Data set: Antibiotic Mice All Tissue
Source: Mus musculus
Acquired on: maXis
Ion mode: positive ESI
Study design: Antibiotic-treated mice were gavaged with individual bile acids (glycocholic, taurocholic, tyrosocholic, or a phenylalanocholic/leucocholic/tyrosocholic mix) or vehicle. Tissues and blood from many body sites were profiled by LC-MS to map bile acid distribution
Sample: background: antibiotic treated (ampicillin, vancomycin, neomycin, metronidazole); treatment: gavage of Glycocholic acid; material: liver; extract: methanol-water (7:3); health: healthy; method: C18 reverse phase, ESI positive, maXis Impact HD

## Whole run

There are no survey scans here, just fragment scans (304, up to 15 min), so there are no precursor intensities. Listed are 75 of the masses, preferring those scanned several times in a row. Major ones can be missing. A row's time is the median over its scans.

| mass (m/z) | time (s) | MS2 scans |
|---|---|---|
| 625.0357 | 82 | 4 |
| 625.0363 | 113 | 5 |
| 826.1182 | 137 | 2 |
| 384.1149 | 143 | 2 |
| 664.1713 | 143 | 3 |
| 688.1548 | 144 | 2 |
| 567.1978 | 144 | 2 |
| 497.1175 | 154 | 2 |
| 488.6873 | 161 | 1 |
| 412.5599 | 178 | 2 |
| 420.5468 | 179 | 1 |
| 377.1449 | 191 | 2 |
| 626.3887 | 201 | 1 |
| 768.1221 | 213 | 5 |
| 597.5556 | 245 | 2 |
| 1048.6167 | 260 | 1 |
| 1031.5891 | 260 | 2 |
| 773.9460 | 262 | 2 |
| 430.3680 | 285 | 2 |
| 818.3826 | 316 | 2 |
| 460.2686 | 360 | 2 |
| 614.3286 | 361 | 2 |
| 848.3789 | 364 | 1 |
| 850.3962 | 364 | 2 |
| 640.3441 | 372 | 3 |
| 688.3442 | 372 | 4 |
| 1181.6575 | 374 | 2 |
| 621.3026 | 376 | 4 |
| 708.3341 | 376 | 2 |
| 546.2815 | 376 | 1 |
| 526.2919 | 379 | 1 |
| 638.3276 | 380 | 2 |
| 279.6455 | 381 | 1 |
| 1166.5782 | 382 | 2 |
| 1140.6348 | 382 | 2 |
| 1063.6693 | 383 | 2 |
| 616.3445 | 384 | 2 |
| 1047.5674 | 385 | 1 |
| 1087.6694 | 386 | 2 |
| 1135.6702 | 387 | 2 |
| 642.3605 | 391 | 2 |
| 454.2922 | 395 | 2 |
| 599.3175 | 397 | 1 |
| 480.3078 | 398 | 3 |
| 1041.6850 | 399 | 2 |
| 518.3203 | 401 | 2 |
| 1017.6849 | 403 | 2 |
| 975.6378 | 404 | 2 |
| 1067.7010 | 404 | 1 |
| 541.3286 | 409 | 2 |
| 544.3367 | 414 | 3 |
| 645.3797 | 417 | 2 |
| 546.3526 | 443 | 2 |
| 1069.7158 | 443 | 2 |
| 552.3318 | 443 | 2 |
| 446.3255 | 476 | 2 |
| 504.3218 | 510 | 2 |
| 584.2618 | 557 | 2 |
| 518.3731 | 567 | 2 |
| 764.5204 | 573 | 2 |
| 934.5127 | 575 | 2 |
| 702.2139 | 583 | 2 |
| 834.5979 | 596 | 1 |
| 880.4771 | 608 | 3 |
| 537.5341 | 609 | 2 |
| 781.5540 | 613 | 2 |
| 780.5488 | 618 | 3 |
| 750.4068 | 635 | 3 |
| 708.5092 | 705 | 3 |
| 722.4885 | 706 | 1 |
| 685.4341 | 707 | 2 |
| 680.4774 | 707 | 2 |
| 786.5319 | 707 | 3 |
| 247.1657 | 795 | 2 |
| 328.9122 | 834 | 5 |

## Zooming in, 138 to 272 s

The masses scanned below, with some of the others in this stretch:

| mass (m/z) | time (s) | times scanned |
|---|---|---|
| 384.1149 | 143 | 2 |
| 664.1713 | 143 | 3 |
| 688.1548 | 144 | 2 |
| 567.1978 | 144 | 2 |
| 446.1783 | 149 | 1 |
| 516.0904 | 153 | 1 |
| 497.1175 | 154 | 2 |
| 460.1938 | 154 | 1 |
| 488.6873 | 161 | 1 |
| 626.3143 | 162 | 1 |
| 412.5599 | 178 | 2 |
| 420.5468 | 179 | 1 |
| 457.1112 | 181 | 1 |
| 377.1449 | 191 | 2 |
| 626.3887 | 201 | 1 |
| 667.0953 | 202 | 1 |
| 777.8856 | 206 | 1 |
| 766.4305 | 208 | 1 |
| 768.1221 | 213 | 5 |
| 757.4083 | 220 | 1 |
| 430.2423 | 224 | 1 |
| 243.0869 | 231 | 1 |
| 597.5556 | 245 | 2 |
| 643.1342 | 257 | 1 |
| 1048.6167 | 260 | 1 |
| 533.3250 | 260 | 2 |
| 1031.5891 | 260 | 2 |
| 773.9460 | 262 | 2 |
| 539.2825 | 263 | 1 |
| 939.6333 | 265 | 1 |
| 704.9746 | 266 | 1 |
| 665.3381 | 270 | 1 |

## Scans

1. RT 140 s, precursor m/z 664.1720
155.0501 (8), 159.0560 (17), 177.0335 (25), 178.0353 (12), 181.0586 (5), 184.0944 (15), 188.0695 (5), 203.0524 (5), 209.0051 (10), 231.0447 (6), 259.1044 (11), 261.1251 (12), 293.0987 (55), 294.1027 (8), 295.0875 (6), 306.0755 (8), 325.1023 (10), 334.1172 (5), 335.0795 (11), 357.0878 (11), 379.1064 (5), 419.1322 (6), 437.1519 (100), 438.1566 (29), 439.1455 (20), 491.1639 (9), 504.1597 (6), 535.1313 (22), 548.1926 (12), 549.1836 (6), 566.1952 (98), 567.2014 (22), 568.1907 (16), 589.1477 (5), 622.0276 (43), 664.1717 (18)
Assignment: Precursor loses H3PO4 to 566.1952, C5H7NO3 to 535.1313. No confident formula. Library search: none.

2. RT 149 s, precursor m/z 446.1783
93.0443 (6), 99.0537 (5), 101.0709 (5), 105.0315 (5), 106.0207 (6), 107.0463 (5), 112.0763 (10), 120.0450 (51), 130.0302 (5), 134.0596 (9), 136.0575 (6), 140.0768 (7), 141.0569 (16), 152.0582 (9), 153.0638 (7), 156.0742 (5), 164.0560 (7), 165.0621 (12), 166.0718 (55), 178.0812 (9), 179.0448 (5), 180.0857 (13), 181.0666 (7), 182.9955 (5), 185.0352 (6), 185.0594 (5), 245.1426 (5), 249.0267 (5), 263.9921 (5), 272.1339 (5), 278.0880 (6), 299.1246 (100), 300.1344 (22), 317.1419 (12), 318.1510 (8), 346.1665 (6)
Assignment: [M+H]+ of C19H23N7O6, probably Tetrahydrofolic acid, Nc1nc2c(c(=O)[nH]1)NC(CNc1ccc(C(=O)NC(CCC(=O)O)C(=O)O)cc1)CN2. (p = 0.79). Likely class: Pteridines and derivatives.
Peak formulas, by exact mass:
  300.1344: C16H18N3O3+
  278.0880: C11H12N5O4+
  185.0594: C12H9O2+
  179.0448: C8H7N2O3+
  141.0569: C10H7N+•
  134.0596: C8H8NO+
  120.0450: C7H6NO+
  112.0763: C6H10NO+
  101.0709: C4H9N2O+
  93.0443: C5H5N2+
Ranked candidates for C19H23N7O6 [M+H]+:
  Tetrahydrofolic acid, Nc1nc2c(c(=O)[nH]1)NC(CNc1ccc(C(=O)NC(CCC(=O)O)C(=O)O)cc1)CN2: 79%
  other: 21%

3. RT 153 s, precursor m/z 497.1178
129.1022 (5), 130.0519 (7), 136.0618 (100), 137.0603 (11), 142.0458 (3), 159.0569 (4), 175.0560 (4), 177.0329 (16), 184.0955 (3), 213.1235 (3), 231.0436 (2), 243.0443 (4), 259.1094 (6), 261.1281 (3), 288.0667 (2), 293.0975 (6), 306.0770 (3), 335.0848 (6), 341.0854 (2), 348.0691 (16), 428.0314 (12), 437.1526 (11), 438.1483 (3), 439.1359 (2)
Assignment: Ion C18H22N6O9P+, likely [M+H]+ of C18H21N6O9P; structure open. A better scan would help confirm this. (p = 0.71).
Peak formulas, by exact mass:
  348.0691: C10H15N5O7P+
  137.0603: C8H9O2+
  136.0618: C5H6N5+
  129.1022: C6H13N2O+
Ranked candidates for C18H21N6O9P [M+H]+:
  2-Amino-3-hydroxy-4-methylbenzoyl-AMP, Cc1ccc(C(=O)OP(=O)(O)OCC2OC(n3cnc4c(N)ncnc43)C(O)C2O)c(N)c1O: 28%
  Cc1ncc(COP(=O)(O)OC2C(CO)OC(n3cnc4c(N)ncnc43)C2O)c(C=O)c1O: 4%
  other: 68%

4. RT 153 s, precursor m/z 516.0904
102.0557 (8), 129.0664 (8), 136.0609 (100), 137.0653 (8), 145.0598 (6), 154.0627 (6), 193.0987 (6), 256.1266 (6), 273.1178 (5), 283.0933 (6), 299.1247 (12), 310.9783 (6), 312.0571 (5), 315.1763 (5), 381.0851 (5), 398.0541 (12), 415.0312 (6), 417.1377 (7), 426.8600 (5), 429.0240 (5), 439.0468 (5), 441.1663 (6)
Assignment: Small ions: 129.0664 C5H9N2O2+, 102.0557 C4H8NO2+. No confident formula. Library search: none.

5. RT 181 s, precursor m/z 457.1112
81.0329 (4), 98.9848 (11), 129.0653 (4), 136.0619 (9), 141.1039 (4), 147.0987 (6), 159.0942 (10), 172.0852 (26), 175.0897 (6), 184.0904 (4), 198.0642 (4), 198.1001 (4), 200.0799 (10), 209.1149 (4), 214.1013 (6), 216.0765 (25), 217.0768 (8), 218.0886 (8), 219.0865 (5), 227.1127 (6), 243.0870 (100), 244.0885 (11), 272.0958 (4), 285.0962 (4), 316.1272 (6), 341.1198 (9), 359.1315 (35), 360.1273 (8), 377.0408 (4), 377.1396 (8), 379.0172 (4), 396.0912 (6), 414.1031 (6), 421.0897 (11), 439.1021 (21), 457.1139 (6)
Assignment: [M+H]+ of C17H21N4O9P, probably flavin mononucleotide, Cc1cc2nc3c(O)nc(=O)nc-3n(CC(O)C(O)C(O)COP(=O)(O)O)c2cc1C. (p = 0.81). Likely class: Pteridines and derivatives.
Peak formulas, by exact mass:
  457.1139: precursor
  439.1021: C17H20N4O8P+ (H2O lost)
  421.0897: C17H18N4O7P+ (2 H2O lost)
  219.0865: C9H15O6+
  216.0765: C11H10N3O2+
  200.0799: C4H15N3O4P+
  172.0852: C3H15N3O3P+
  129.0653: C5H9N2O2+
Ranked candidates for C17H21N4O9P [M+H]+:
  flavin mononucleotide, Cc1cc2nc3c(O)nc(=O)nc-3n(CC(O)C(O)C(O)COP(=O)(O)O)c2cc1C: 81%
  Cc1cc2nc3c(=O)[nH]c(=O)nc-3n(CC(O)C(OP(=O)(O)O)C(O)CO)c2cc1C: 3%
  other: 16%

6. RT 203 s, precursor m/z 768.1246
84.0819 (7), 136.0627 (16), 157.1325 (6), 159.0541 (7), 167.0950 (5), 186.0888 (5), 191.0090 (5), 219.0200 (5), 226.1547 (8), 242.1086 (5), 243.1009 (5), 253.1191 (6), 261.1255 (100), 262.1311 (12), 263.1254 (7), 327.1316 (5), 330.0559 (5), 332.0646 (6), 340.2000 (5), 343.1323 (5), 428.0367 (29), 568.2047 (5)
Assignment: [M+H]+ of C21H36N7O16P3S, probably Coenzyme a, CC(C)(COP(=O)(O)OP(=O)(O)OCC1OC(n2cnc3c(N)ncnc32)C(O)C1OP(=O)(O)O)C(O)C(=O)NCCC(=O)NCCS. (p = 0.89).
Peak formulas, by exact mass:
  568.2047: C19H36N7O9P2+
  263.1254: C11H15N6O2+
  186.0888: C5H17NO4P+
Ranked candidates for C21H36N7O16P3S [M+H]+:
  Coenzyme a, CC(C)(COP(=O)(O)OP(=O)(O)OCC1OC(n2cnc3c(N)ncnc32)C(O)C1OP(=O)(O)O)C(O)C(=O)NCCC(=O)NCCS: 89%
  other: 11%

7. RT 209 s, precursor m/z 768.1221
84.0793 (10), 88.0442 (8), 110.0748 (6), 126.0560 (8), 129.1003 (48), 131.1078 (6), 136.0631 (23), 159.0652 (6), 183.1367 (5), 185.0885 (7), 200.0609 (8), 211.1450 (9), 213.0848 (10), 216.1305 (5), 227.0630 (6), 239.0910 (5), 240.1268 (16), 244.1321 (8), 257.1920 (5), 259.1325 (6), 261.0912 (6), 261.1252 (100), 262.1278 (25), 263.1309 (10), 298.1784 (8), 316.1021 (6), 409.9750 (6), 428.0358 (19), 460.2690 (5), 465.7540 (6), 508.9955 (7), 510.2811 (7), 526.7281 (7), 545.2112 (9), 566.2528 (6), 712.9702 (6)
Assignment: [M+H]+ of C21H36N7O16P3S, probably Coenzyme a, CC(C)(COP(=O)(O)OP(=O)(O)OCC1OC(n2cnc3c(N)ncnc32)C(O)C1OP(=O)(O)O)C(O)C(=O)NCCC(=O)NCCS. (p = 0.80). Likely class: Purine nucleotides.
Ranked candidates for C21H36N7O16P3S [M+H]+:
  Coenzyme a, CC(C)(COP(=O)(O)OP(=O)(O)OCC1OC(n2cnc3c(N)ncnc32)C(O)C1OP(=O)(O)O)C(O)C(=O)NCCC(=O)NCCS: 80%
  CC(C)(COP(=O)(O)OP(=O)(O)OCC1OC(n2cnc3c(N)ncnc32)C(OP(=O)(O)O)C1O)C(O)C(=O)NCCC(=O)NCCS: 8%
  CC(C)(CC(O)C(=O)NCCC(=O)NCCS)OP(=O)(O)OP(=O)(O)OCC1OC(n2cnc3c(N)ncnc32)C(O)C1OP(=O)(O)O: 4%
  other: 8%

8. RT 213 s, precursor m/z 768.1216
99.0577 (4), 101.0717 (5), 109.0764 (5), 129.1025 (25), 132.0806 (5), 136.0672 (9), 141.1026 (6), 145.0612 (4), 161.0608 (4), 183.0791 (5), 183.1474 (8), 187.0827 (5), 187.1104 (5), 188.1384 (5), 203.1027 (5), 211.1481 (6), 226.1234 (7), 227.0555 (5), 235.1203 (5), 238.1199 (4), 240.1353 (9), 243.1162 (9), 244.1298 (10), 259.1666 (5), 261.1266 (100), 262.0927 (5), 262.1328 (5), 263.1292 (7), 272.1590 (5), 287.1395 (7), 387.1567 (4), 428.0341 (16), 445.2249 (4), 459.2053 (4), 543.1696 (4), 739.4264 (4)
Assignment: [M+H]+ of C21H36N7O16P3S; best candidate, uncertain: Coenzyme a, CC(C)(COP(=O)(O)OP(=O)(O)OCC1OC(n2cnc3c(N)ncnc32)C(O)C1OP(=O)(O)O)C(O)C(=O)NCCC(=O)NCCS. (p = 0.69).
Peak formulas, by exact mass:
  445.2249: C18H35N6O3P2+
  259.1666: C13H19N6+
  238.1199: C9H21NO4P+
  145.0612: C5H9N2O3+
  141.1026: C7H13N2O+
  132.0806: C9H10N+
  129.1025: C6H13N2O+
  109.0764: C6H9N2+
  101.0717: C4H9N2O+
Ranked candidates for C21H36N7O16P3S [M+H]+:
  Coenzyme a, CC(C)(COP(=O)(O)OP(=O)(O)OCC1OC(n2cnc3c(N)ncnc32)C(O)C1OP(=O)(O)O)C(O)C(=O)NCCC(=O)NCCS: 69%
  CC(C)(COP(=O)(O)OP(=O)(O)OCC1OC(n2cnc3c(N)ncnc32)C(OP(=O)(O)O)C1O)C(O)C(=O)NCCC(=O)NCCS: 10%
  CC(C)(CC(O)C(=O)NCCC(=O)NCCS)OP(=O)(O)OP(=O)(O)OCC1OC(n2cnc3c(N)ncnc32)C(O)C1OP(=O)(O)O: 5%
  other: 16%

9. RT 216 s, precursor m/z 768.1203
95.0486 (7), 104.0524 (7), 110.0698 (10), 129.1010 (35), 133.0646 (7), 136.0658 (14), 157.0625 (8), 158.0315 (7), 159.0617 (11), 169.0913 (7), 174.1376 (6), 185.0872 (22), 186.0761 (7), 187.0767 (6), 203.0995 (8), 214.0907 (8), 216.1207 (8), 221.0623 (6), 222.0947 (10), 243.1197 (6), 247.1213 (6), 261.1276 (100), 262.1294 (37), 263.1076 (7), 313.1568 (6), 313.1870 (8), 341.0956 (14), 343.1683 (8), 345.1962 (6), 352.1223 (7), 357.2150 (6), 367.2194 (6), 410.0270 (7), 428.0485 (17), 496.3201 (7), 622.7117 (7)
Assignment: [M+H]+ of C21H36N7O16P3S, probably Coenzyme a, CC(C)(COP(=O)(O)OP(=O)(O)OCC1OC(n2cnc3c(N)ncnc32)C(O)C1OP(=O)(O)O)C(O)C(=O)NCCC(=O)NCCS. (p = 0.80).
Peak formulas, by exact mass:
  157.0625: C4H14O4P+
  104.0524: C4H10NS+
Ranked candidates for C21H36N7O16P3S [M+H]+:
  Coenzyme a, CC(C)(COP(=O)(O)OP(=O)(O)OCC1OC(n2cnc3c(N)ncnc32)C(O)C1OP(=O)(O)O)C(O)C(=O)NCCC(=O)NCCS: 80%
  CC(C)(COP(=O)(O)OP(=O)(O)OCC1OC(n2cnc3c(N)ncnc32)C(OP(=O)(O)O)C1O)C(O)C(=O)NCCC(=O)NCCS: 7%
  CC(C)(CC(O)C(=O)NCCC(=O)NCCS)OP(=O)(O)OP(=O)(O)OCC1OC(n2cnc3c(N)ncnc32)C(O)C1OP(=O)(O)O: 5%
  other: 8%

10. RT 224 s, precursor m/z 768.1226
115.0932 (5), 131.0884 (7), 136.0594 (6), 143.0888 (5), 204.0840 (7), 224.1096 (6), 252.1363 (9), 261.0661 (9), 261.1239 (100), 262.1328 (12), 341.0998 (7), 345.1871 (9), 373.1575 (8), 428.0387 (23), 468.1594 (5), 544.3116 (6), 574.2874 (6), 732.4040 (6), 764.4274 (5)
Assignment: [M+H]+ of C21H36N7O16P3S, probably Coenzyme a, CC(C)(COP(=O)(O)OP(=O)(O)OCC1OC(n2cnc3c(N)ncnc32)C(O)C1OP(=O)(O)O)C(O)C(=O)NCCC(=O)NCCS. (p = 0.82).
Peak formulas, by exact mass:
  143.0888: C8H15S+
  131.0884: C7H15S+
Ranked candidates for C21H36N7O16P3S [M+H]+:
  Coenzyme a, CC(C)(COP(=O)(O)OP(=O)(O)OCC1OC(n2cnc3c(N)ncnc32)C(O)C1OP(=O)(O)O)C(O)C(=O)NCCC(=O)NCCS: 82%
  CC(C)(COP(=O)(O)OP(=O)(O)OCC1OC(n2cnc3c(N)ncnc32)C(OP(=O)(O)O)C1O)C(O)C(=O)NCCC(=O)NCCS: 9%
  other: 9%

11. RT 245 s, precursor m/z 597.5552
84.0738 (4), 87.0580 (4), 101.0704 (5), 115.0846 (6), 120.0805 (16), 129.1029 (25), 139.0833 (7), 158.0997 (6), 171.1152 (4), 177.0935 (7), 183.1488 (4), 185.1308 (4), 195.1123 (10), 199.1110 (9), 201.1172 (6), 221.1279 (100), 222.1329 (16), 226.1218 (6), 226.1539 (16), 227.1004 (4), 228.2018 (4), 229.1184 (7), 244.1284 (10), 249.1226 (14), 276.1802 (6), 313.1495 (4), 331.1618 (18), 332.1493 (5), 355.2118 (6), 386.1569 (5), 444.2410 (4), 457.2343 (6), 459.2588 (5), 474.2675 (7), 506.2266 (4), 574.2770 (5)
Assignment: Small ions: 129.1029 C6H13N2O+, 120.0805 C8H10N+, 101.0704 C4H9N2O+. Candidate ion formulas, none certain: C36H73N2O4+ 0.43. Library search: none.

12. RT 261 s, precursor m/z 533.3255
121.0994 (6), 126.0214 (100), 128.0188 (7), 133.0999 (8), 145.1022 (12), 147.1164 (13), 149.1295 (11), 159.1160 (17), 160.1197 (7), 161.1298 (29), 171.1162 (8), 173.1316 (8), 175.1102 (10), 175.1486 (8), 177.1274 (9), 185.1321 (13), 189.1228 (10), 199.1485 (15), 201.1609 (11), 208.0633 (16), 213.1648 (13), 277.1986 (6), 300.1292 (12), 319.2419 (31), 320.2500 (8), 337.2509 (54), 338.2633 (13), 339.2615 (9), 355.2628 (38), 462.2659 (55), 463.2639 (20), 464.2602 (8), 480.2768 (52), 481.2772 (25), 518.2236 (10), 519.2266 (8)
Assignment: [M+NH4]+ of C26H45NO7S; best candidate, uncertain: taurohyocholic acid, CC(CCC(=O)NCCS(=O)(=O)O)C1CCC2C3C(O)C(O)C4CC(O)CCC4(C)C3CCC12C. (p = 0.66). Likely class: Steroids and steroid derivatives.
Peak formulas, by exact mass:
  480.2768: C26H42NO5S+ (2 H2O + NH3 lost)
  463.2639: C25H39N2O4S+
  462.2659: C26H40NO4S+
  355.2628: C24H35O2+
  337.2509: C16H37N2O3S+
  277.1986: C18H29S+
  213.1648: C16H21+
  208.0633: C7H14NO4S+
  199.1485: C15H19+
  189.1228: C8H17N2O3+
  185.1321: C14H17+
  177.1274: C12H17O+
  175.1486: C13H19+
  173.1316: C13H17+
  171.1162: C13H15+
  159.1160: C12H15+
  147.1164: C11H15+
  145.1022: C11H13+
  128.0188: CH6NO6+
  126.0214: C2H8NO3S+
Ranked candidates for C26H45NO7S [M+NH4]+:
  taurohyocholic acid, CC(CCC(=O)NCCS(=O)(=O)O)C1CCC2C3C(O)C(O)C4CC(O)CCC4(C)C3CCC12C: 66%
  CC(CCC(=O)NCCS(=O)(=O)O)C1CCC2C3(O)CCC4CC(O)CCC4(C)C3CC(O)C12C: 5%
  other: 29%

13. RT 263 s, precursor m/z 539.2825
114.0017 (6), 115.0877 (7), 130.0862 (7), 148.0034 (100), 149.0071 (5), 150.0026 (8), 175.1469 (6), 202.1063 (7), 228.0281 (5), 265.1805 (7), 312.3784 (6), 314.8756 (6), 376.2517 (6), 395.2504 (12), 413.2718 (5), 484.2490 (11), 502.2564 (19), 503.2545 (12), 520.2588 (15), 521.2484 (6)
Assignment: Tentative composition C26H45NNaO7S+. What was isolated is the M+1 isotope of that ion. (p = 0.87)

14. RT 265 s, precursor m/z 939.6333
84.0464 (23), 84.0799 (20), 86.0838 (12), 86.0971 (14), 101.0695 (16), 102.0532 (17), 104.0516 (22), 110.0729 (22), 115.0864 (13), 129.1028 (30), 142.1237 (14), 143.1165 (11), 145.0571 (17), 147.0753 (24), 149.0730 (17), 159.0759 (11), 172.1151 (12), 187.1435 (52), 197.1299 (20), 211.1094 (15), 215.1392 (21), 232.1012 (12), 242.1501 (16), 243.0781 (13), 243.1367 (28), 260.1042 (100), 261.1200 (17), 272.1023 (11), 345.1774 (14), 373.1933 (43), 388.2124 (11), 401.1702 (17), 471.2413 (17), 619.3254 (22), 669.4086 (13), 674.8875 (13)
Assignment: Small ions: 159.0759 C6H11N2O3+, 129.1028 C6H13N2O+, 115.0864 C5H11N2O+, 86.0971 C5H12N+. No confident formula. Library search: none.

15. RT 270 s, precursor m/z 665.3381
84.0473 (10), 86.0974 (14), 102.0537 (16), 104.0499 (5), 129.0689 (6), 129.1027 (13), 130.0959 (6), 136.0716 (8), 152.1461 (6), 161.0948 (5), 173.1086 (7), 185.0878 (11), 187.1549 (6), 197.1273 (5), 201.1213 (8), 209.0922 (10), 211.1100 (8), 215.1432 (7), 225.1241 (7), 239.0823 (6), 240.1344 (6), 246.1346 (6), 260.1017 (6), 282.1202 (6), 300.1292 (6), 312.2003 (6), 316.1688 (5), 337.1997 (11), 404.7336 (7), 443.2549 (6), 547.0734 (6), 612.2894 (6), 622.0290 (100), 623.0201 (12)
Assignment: Small ions: 129.1027 C6H13N2O+, 104.0499 C7H6N+. No confident formula. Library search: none.

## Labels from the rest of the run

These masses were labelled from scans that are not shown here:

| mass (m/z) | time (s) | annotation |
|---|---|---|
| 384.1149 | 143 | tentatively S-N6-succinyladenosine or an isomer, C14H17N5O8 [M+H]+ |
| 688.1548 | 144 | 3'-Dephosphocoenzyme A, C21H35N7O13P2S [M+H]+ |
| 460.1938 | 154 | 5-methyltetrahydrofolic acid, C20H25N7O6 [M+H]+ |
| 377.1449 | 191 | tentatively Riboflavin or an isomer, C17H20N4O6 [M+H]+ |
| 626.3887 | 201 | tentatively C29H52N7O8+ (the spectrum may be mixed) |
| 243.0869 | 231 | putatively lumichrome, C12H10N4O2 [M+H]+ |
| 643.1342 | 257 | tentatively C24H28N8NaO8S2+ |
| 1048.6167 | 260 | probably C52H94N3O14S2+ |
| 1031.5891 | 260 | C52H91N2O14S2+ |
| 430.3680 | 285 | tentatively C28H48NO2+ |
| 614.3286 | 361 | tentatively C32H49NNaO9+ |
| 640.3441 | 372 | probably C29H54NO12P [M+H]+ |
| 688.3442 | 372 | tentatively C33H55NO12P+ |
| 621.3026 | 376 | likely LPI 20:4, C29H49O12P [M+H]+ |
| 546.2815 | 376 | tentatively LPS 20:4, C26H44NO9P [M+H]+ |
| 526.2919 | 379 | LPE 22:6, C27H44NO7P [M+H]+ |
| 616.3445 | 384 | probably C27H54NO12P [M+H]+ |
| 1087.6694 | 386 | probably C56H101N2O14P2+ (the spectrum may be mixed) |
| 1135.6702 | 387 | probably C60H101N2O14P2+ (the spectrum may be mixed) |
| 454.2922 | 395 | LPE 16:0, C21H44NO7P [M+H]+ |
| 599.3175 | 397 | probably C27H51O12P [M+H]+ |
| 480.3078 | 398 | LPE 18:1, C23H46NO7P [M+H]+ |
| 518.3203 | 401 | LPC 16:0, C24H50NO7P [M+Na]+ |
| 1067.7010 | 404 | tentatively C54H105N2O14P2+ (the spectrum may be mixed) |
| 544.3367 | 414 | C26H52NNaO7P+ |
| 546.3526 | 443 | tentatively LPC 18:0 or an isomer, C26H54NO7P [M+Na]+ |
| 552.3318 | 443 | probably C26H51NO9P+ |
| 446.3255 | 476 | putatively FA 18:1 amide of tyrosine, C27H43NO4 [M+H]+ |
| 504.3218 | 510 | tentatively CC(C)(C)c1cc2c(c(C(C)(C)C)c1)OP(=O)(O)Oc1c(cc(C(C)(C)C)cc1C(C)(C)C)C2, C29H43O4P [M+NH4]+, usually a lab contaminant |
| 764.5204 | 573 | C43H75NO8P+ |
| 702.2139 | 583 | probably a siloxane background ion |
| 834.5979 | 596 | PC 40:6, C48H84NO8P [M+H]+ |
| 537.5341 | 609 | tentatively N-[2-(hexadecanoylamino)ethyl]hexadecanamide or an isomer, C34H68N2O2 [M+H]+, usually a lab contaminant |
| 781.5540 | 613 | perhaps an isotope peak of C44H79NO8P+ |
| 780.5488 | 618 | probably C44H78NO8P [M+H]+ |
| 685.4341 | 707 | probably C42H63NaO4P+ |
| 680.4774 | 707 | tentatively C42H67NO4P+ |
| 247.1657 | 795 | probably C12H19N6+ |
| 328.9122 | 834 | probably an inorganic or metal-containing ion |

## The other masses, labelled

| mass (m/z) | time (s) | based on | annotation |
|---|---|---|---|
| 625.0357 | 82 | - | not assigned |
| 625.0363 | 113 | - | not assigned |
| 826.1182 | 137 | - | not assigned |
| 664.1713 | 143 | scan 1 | not assigned |
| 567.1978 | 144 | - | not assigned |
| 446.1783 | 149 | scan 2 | likely Tetrahydrofolic acid, C19H23N7O6 [M+H]+ |
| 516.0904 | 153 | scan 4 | not assigned |
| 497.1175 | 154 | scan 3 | probably C18H21N6O9P [M+H]+ |
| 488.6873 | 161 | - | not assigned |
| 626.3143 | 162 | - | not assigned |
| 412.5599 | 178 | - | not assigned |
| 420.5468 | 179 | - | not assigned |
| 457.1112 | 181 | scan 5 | likely flavin mononucleotide, C17H21N4O9P [M+H]+ |
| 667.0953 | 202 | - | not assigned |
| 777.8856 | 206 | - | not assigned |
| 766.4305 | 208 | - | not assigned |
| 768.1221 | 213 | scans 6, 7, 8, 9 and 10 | likely Coenzyme a, C21H36N7O16P3S [M+H]+ |
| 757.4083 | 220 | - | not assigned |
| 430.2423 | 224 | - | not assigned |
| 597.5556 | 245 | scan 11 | not assigned |
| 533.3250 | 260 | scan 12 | tentatively taurohyocholic acid, C26H45NO7S [M+NH4]+ |
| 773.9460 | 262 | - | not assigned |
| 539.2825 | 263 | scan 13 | perhaps an isotope peak of C26H45NNaO7S+ |
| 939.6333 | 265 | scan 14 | not assigned |
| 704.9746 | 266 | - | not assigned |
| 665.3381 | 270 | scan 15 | not assigned |
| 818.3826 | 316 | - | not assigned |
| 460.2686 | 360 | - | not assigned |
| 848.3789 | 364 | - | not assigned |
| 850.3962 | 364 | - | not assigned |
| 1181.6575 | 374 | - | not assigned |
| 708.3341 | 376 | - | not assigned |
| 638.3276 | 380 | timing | probably [M+NH4]+ of the molecule that gives 621.3026 (likely LPI 20:4) |
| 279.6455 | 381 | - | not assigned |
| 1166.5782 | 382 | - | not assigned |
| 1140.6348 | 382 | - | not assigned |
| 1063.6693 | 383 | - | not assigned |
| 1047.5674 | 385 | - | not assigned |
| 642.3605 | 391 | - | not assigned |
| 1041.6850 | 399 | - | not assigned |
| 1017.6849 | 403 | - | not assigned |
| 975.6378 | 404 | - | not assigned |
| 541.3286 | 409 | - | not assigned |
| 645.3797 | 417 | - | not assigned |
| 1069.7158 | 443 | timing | probably [2M+Na]+ of the molecule that gives 546.3526 (tentatively LPC 18:0 or an isomer) |
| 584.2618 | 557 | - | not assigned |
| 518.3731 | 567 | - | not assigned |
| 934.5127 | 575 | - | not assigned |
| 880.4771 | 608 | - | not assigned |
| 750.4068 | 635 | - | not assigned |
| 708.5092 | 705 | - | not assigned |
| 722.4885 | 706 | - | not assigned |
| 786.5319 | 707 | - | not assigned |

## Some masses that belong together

- At 376 s, 2 masses probably come from one molecule, likely LPI 20:4 (C29H49O12P): 621.3026 [M+H]+ and 638.3276 [M+NH4]+.
- At 443 s, 2 masses probably come from one molecule, tentatively LPC 18:0 or an isomer (C26H54NO7P): 546.3526 [M+Na]+ and 1069.7158 [2M+Na]+.